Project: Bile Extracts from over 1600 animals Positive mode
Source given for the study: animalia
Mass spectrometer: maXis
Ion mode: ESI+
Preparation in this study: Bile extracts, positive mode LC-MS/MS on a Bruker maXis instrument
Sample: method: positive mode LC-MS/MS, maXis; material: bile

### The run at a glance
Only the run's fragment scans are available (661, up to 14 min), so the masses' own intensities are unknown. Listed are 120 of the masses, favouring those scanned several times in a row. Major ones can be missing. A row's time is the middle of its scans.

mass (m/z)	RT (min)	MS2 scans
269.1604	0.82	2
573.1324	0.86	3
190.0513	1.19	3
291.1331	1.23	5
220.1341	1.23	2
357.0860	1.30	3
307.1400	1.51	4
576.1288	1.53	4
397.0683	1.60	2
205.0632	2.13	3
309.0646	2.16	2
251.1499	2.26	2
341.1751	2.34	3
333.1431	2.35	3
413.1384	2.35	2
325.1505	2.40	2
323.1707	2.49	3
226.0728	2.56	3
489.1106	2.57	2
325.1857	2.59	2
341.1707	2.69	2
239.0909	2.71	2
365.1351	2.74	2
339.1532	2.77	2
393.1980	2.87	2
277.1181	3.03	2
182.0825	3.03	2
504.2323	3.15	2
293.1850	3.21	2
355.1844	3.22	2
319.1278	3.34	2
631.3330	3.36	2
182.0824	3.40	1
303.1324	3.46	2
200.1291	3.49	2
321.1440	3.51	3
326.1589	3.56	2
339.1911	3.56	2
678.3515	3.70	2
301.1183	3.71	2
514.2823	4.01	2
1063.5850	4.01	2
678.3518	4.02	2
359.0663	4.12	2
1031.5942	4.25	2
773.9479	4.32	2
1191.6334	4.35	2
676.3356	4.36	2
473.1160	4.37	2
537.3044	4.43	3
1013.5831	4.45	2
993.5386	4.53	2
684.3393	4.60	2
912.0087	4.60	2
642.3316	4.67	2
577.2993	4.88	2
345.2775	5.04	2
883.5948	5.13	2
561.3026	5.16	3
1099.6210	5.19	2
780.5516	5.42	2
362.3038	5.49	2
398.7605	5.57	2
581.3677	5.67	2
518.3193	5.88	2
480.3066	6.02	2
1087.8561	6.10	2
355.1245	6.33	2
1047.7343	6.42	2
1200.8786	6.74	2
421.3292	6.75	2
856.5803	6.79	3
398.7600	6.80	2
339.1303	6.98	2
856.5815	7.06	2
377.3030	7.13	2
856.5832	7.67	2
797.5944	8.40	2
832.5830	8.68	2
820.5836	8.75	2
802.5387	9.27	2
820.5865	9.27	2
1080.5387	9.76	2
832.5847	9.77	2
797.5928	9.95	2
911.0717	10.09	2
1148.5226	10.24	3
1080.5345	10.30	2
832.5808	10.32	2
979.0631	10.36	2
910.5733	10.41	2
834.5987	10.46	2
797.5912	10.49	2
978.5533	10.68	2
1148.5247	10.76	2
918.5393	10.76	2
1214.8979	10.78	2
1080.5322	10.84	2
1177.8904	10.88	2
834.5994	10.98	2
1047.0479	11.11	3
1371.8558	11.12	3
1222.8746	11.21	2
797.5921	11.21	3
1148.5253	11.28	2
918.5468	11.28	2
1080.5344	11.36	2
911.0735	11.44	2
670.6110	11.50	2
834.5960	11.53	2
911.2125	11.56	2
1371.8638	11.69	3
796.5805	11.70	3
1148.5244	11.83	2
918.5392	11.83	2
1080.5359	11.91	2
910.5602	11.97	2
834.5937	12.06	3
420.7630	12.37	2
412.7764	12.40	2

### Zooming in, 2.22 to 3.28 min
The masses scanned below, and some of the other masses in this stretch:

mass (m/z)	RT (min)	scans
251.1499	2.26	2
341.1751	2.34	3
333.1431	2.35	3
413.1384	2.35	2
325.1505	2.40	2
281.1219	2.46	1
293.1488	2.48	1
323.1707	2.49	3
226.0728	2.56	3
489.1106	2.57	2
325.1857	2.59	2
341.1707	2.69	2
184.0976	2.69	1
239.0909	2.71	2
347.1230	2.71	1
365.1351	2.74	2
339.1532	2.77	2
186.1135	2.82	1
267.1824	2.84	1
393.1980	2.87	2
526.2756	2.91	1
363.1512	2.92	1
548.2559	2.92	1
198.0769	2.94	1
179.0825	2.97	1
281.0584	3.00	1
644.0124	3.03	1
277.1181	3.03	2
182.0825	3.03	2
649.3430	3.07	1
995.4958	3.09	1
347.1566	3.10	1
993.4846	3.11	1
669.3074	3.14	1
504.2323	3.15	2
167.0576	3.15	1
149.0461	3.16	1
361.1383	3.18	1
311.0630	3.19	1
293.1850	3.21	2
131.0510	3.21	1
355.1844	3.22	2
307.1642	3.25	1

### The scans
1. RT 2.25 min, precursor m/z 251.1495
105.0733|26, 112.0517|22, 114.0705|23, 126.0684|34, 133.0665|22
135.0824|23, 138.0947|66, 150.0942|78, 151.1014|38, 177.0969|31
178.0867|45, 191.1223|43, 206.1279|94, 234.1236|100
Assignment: Neutral losses: NH3 to 234.1236. No confident formula. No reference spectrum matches.

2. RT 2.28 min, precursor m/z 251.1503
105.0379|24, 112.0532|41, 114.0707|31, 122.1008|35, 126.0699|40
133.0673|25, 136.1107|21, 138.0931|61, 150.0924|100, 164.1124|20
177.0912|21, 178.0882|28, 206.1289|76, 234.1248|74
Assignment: Neutral losses: NH3 to 234.1248. Low-mass fragments fit 150.0924 C9H12NO+. Ranked ion formulas (unconfirmed): C12H19N4O2+ 0.15. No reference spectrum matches.

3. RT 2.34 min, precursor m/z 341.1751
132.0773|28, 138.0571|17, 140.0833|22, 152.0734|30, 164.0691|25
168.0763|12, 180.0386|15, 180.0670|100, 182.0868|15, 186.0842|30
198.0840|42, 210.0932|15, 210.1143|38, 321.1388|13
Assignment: Low-mass fragments fit 168.0763 C7H10N3O2+. No confident formula. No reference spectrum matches.

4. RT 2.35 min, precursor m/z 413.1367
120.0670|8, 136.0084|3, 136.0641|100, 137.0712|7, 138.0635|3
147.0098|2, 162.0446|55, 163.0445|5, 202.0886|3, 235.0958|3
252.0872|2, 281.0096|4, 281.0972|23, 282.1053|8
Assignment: [M+H]+ of C15H20N6O8, probably N6-Threonylcarbamoyladenosine, CC(O)C(NC(=O)Nc1ncnc2c1ncn2C1OC(CO)C(O)C1O)C(=O)O. (p = 0.74). Likely class: Purine nucleosides.
Assigned peaks:
136.0641 C7H8N2O+•
137.0712 C7H9N2O+
282.1053 C7H16N5O7+
Possible structures for C15H20N6O8 [M+H]+ (probability):
N6-Threonylcarbamoyladenosine, CC(O)C(NC(=O)Nc1ncnc2c1ncn2C1OC(CO)C(O)C1O)C(=O)O, p=74%
not listed, p=26%

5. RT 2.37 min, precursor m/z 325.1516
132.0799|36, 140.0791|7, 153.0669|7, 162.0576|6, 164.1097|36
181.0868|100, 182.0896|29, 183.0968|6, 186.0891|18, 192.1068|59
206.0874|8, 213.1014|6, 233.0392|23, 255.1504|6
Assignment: Best ion formula, uncertain: C17H22N2NaO3+.

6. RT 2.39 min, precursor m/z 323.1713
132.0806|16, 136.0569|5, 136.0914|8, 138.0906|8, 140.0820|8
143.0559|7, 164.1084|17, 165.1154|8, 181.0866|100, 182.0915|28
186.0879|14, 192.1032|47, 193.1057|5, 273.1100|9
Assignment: Low-mass fragments fit 140.0820 C6H10N3O+, 132.0806 C9H10N+. No confident formula. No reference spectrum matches.

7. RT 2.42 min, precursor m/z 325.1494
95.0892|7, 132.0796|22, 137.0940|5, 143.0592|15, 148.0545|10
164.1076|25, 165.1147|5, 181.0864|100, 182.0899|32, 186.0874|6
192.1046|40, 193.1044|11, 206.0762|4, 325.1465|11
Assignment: Best ion formula, uncertain: C14H21N4O5+. A better scan would help confirm this.

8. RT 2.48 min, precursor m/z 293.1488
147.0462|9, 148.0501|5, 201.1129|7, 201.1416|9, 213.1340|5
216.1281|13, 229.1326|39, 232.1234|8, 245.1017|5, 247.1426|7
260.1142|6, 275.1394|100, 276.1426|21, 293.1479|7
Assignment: Likely formula C15H20N2O4 ([M+H]+, ion C15H21N2O4+). (p = 0.80).
Assigned peaks:
201.1129 C10H17O4+
275.1394 C15H19N2O3+
293.1479 C15H21N2O4+ (precursor)

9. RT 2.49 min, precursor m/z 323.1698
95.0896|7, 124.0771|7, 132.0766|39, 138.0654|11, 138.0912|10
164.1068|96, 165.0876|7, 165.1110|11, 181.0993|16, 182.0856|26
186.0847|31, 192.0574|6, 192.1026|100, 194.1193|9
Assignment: Ranked ion formulas (unconfirmed): C15H23N4O4+ 0.10. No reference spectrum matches.

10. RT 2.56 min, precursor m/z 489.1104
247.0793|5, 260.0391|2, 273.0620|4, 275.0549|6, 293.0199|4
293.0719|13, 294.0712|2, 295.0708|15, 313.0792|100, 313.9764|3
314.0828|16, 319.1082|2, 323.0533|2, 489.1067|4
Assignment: Best ion formula, uncertain: C20H20F3N2O9+. (p = 0.53).
Assigned peaks:
275.0549 C14H11O6+
293.0719 C17H10FN2O2+
Possible structures for C20H19F3N2O9 [M+H]+ (probability):
Cc1c(Nc2ncc(O)cc2C(=O)OC2OC(C(=O)O)C(O)C(O)C2O)cccc1C(F)(F)F, p=14%
not listed, p=86%

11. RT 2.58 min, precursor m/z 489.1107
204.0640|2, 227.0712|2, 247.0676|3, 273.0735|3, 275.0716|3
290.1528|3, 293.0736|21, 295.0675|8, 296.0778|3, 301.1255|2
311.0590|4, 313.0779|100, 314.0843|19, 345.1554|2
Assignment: Best ion formula, uncertain: C20H20F3N2O9+. (p = 0.53).
Assigned peaks:
295.0675 C17H9F2N2O+
313.0779 C17H11F2N2O2+
Possible structures for C20H19F3N2O9 [M+H]+ (probability):
Cc1c(Nc2ncc(O)cc2C(=O)OC2OC(C(=O)O)C(O)C(O)C2O)cccc1C(F)(F)F, p=14%
not listed, p=86%

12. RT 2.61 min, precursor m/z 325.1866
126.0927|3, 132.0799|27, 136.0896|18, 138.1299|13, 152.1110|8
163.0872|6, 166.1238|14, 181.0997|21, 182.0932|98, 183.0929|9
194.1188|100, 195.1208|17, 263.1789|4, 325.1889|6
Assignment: Low-mass fragments fit 166.1238 C10H16NO+. Ranked ion formulas (unconfirmed): C15H25N4O4+ 0.12. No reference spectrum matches.

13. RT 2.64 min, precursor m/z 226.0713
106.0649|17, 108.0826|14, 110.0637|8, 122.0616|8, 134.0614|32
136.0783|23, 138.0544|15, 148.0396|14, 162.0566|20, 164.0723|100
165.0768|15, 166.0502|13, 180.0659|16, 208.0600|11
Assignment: The ion is C10H12NO5+. A better scan would help confirm this. Some main peaks are unassigned, so the spectrum may be mixed.

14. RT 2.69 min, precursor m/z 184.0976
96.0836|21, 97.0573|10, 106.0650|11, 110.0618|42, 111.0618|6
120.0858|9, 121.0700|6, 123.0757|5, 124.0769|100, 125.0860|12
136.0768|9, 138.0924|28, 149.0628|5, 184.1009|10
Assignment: Neutral losses: CH2O2 to 138.0924, C2H4O2 to 124.0769. Low-mass fragments fit 138.0924 C8H12NO+, 136.0768 C8H10NO+, 106.0650 C7H8N+. No confident formula. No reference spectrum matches.

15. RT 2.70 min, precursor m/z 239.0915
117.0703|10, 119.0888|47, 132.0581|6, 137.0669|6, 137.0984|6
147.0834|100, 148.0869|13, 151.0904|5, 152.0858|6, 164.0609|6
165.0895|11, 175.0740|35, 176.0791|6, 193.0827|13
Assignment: The ion is C12H15O5+. A better scan would help confirm this. Some main peaks are unassigned, so the spectrum may be mixed.

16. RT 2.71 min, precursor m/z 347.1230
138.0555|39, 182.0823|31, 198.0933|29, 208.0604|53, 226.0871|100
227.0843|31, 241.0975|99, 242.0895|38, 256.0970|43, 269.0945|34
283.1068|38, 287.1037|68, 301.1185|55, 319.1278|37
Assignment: The ion is C17H19N2O6+. (p = 1.00).
Assigned peaks:
138.0555 C7H8NO2+
182.0823 C9H12NO3+
208.0604 C10H10NO4+
226.0871 C14H12NO2+
241.0975 C14H13N2O2+
242.0895 C10H14N2O5+•
256.0970 C15H14NO3+
283.1068 C16H15N2O3+
287.1037 C15H15N2O4+
301.1185 C16H17N2O4+
319.1278 C16H19N2O5+

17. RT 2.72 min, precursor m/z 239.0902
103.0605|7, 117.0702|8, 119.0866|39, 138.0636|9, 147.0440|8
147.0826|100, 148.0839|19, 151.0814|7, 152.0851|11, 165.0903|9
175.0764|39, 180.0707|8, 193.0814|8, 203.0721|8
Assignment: The ion is C12H15O5+. Some main peaks are unassigned, so the spectrum may be mixed.

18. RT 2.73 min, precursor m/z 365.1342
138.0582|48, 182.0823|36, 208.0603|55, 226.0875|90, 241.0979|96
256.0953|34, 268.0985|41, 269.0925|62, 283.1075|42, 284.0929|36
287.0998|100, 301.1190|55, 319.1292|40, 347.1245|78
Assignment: Likely formula C17H20N2O7 ([M+H]+, ion C17H21N2O7+). (p = 0.83).
Assigned peaks:
182.0823 C9H12NO3+
208.0603 C10H10NO4+
226.0875 C14H12NO2+
241.0979 C14H13N2O2+
256.0953 C12H16O6+•
268.0985 C16H14NO3+
269.0925 C15H13N2O3+
283.1075 C16H15N2O3+
284.0929 C16H14NO4+
287.0998 C12H17NO7+•
301.1190 C16H17N2O4+
319.1292 C16H19N2O5+
347.1245 C17H19N2O6+

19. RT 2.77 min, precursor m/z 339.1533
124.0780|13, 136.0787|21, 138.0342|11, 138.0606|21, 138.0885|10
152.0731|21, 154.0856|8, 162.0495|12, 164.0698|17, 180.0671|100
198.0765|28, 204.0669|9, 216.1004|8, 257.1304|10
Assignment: Best ion formula, uncertain: C16H23N2O6+.

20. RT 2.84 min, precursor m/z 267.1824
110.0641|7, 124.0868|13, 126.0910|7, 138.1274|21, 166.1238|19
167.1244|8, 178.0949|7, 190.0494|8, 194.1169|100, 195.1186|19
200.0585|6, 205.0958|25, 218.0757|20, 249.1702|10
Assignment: Low-mass fragments fit 166.1238 C10H16NO+, 138.1274 C9H16N+, 124.0868 C6H10N3+. No confident formula. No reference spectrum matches.

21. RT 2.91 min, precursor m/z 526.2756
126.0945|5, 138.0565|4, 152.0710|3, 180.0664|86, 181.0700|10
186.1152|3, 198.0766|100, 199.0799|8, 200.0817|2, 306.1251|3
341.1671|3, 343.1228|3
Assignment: Best ion formula, uncertain: C28H41NNaO7+. (p = 0.57).
Assigned peaks:
180.0664 C9H10NO3+
198.0766 C9H12NO4+

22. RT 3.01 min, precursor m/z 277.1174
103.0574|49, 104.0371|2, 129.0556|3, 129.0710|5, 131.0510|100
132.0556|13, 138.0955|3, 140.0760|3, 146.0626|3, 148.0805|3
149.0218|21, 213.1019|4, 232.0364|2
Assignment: Likely formula C14H16N2O4 ([M+H]+, ion C14H17N2O4+). Some main peaks are unassigned, so the spectrum may be mixed.

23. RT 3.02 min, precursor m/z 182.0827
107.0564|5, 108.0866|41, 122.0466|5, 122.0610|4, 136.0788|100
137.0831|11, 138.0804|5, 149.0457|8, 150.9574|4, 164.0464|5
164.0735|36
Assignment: Neutral losses: H2O to 164.0735, CH2O2 to 136.0788. No confident formula. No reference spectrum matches.

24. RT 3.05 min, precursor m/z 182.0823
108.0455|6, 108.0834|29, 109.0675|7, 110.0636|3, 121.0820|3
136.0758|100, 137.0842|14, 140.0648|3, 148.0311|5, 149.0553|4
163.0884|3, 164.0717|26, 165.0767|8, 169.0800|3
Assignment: Neutral losses: H2O to 164.0717, C2H2O3 to 108.0834. Low-mass fragments fit 108.0455 C6H6NO+. No confident formula. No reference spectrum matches.

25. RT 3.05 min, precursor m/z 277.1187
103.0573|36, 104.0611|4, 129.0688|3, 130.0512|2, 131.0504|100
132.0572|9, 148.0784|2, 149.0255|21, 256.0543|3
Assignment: Likely formula C14H16N2O4 ([M+H]+, ion C14H17N2O4+). A better scan would help confirm this. (p = 0.75).
Assigned peaks:
131.0504 C9H7O+

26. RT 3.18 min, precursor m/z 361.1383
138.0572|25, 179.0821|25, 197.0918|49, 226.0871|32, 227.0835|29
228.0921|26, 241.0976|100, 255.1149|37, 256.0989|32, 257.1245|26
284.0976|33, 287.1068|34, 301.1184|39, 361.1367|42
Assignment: Likely formula C18H20N2O6 ([M+H]+, ion C18H21N2O6+). A better scan would help confirm this. (p = 0.72).
Assigned peaks:
179.0821 C9H11N2O2+
197.0918 C9H13N2O3+
226.0871 C14H12NO2+
241.0976 C14H13N2O2+
255.1149 C15H15N2O2+
301.1184 C16H17N2O4+
361.1367 C18H21N2O6+ (precursor)

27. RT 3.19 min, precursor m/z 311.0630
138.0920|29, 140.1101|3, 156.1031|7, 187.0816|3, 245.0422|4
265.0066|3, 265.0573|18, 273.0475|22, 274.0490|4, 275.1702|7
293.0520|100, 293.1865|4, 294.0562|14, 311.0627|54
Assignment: Low-mass fragments fit 156.1031 C8H14NO2+. No confident formula. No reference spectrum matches.

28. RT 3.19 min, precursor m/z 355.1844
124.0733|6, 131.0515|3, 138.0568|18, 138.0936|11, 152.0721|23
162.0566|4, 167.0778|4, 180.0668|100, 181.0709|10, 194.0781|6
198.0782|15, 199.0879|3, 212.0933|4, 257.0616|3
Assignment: Best ion formula, uncertain: C17H27N2O6+. (p = 0.55).
Assigned peaks:
180.0668 C9H10NO3+

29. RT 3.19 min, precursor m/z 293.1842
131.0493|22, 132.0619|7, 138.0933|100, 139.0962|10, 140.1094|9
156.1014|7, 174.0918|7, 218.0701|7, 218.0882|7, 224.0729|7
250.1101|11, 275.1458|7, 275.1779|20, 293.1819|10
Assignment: Best ion formula, uncertain: C16H25N2O3+. Some main peaks are unassigned, so the spectrum may be mixed.

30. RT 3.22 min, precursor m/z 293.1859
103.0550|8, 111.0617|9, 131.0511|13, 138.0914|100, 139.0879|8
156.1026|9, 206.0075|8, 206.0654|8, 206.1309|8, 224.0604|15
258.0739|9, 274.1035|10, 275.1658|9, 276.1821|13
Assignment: Best ion formula, uncertain: C19H26NaO+. This ion alone may not settle the call. Some main peaks are unassigned, so the spectrum may be mixed.

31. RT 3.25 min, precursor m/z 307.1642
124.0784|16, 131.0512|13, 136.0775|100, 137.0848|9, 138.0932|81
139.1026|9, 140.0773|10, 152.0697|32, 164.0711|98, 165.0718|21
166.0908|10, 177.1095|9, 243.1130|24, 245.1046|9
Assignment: Best ion formula, uncertain: C16H23N2O4+. This ion alone may not settle the call. Some main peaks are unassigned, so the spectrum may be mixed.

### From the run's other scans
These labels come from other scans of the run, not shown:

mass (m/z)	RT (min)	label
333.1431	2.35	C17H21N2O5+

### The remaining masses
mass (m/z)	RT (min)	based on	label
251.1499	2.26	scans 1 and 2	not assigned
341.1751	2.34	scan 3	not assigned
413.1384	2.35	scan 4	likely N6-Threonylcarbamoyladenosine, C15H20N6O8 [M+H]+
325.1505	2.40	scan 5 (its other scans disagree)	tentatively C17H22N2NaO3+
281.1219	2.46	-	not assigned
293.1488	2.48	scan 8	probably C15H20N2O4 [M+H]+
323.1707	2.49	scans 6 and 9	not assigned
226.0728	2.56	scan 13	probably C10H12NO5+ (the spectrum may be mixed)
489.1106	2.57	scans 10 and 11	tentatively C20H20F3N2O9+
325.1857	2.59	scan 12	not assigned
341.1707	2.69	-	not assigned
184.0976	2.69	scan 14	not assigned
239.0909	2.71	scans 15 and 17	probably C12H15O5+ (the spectrum may be mixed)
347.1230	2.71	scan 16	C17H19N2O6+
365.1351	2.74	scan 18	probably C17H20N2O7 [M+H]+
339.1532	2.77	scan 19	tentatively C16H23N2O6+
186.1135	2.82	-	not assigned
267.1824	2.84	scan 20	not assigned
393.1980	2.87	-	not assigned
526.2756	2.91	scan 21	tentatively C28H41NNaO7+
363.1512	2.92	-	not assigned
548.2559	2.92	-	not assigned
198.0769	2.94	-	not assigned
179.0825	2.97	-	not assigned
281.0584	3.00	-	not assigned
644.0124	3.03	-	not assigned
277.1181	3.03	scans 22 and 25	probably C14H16N2O4 [M+H]+ (the spectrum may be mixed)
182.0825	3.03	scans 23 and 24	not assigned
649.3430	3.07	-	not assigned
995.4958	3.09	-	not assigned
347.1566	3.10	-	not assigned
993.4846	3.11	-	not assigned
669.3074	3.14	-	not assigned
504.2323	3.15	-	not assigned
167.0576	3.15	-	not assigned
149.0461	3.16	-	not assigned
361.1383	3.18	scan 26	probably C18H20N2O6 [M+H]+
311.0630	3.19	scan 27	not assigned
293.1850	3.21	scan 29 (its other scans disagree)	tentatively C16H25N2O3+ (the spectrum may be mixed)
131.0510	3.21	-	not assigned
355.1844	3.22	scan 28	tentatively C17H27N2O6+
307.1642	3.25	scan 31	tentatively C16H23N2O4+ (the spectrum may be mixed)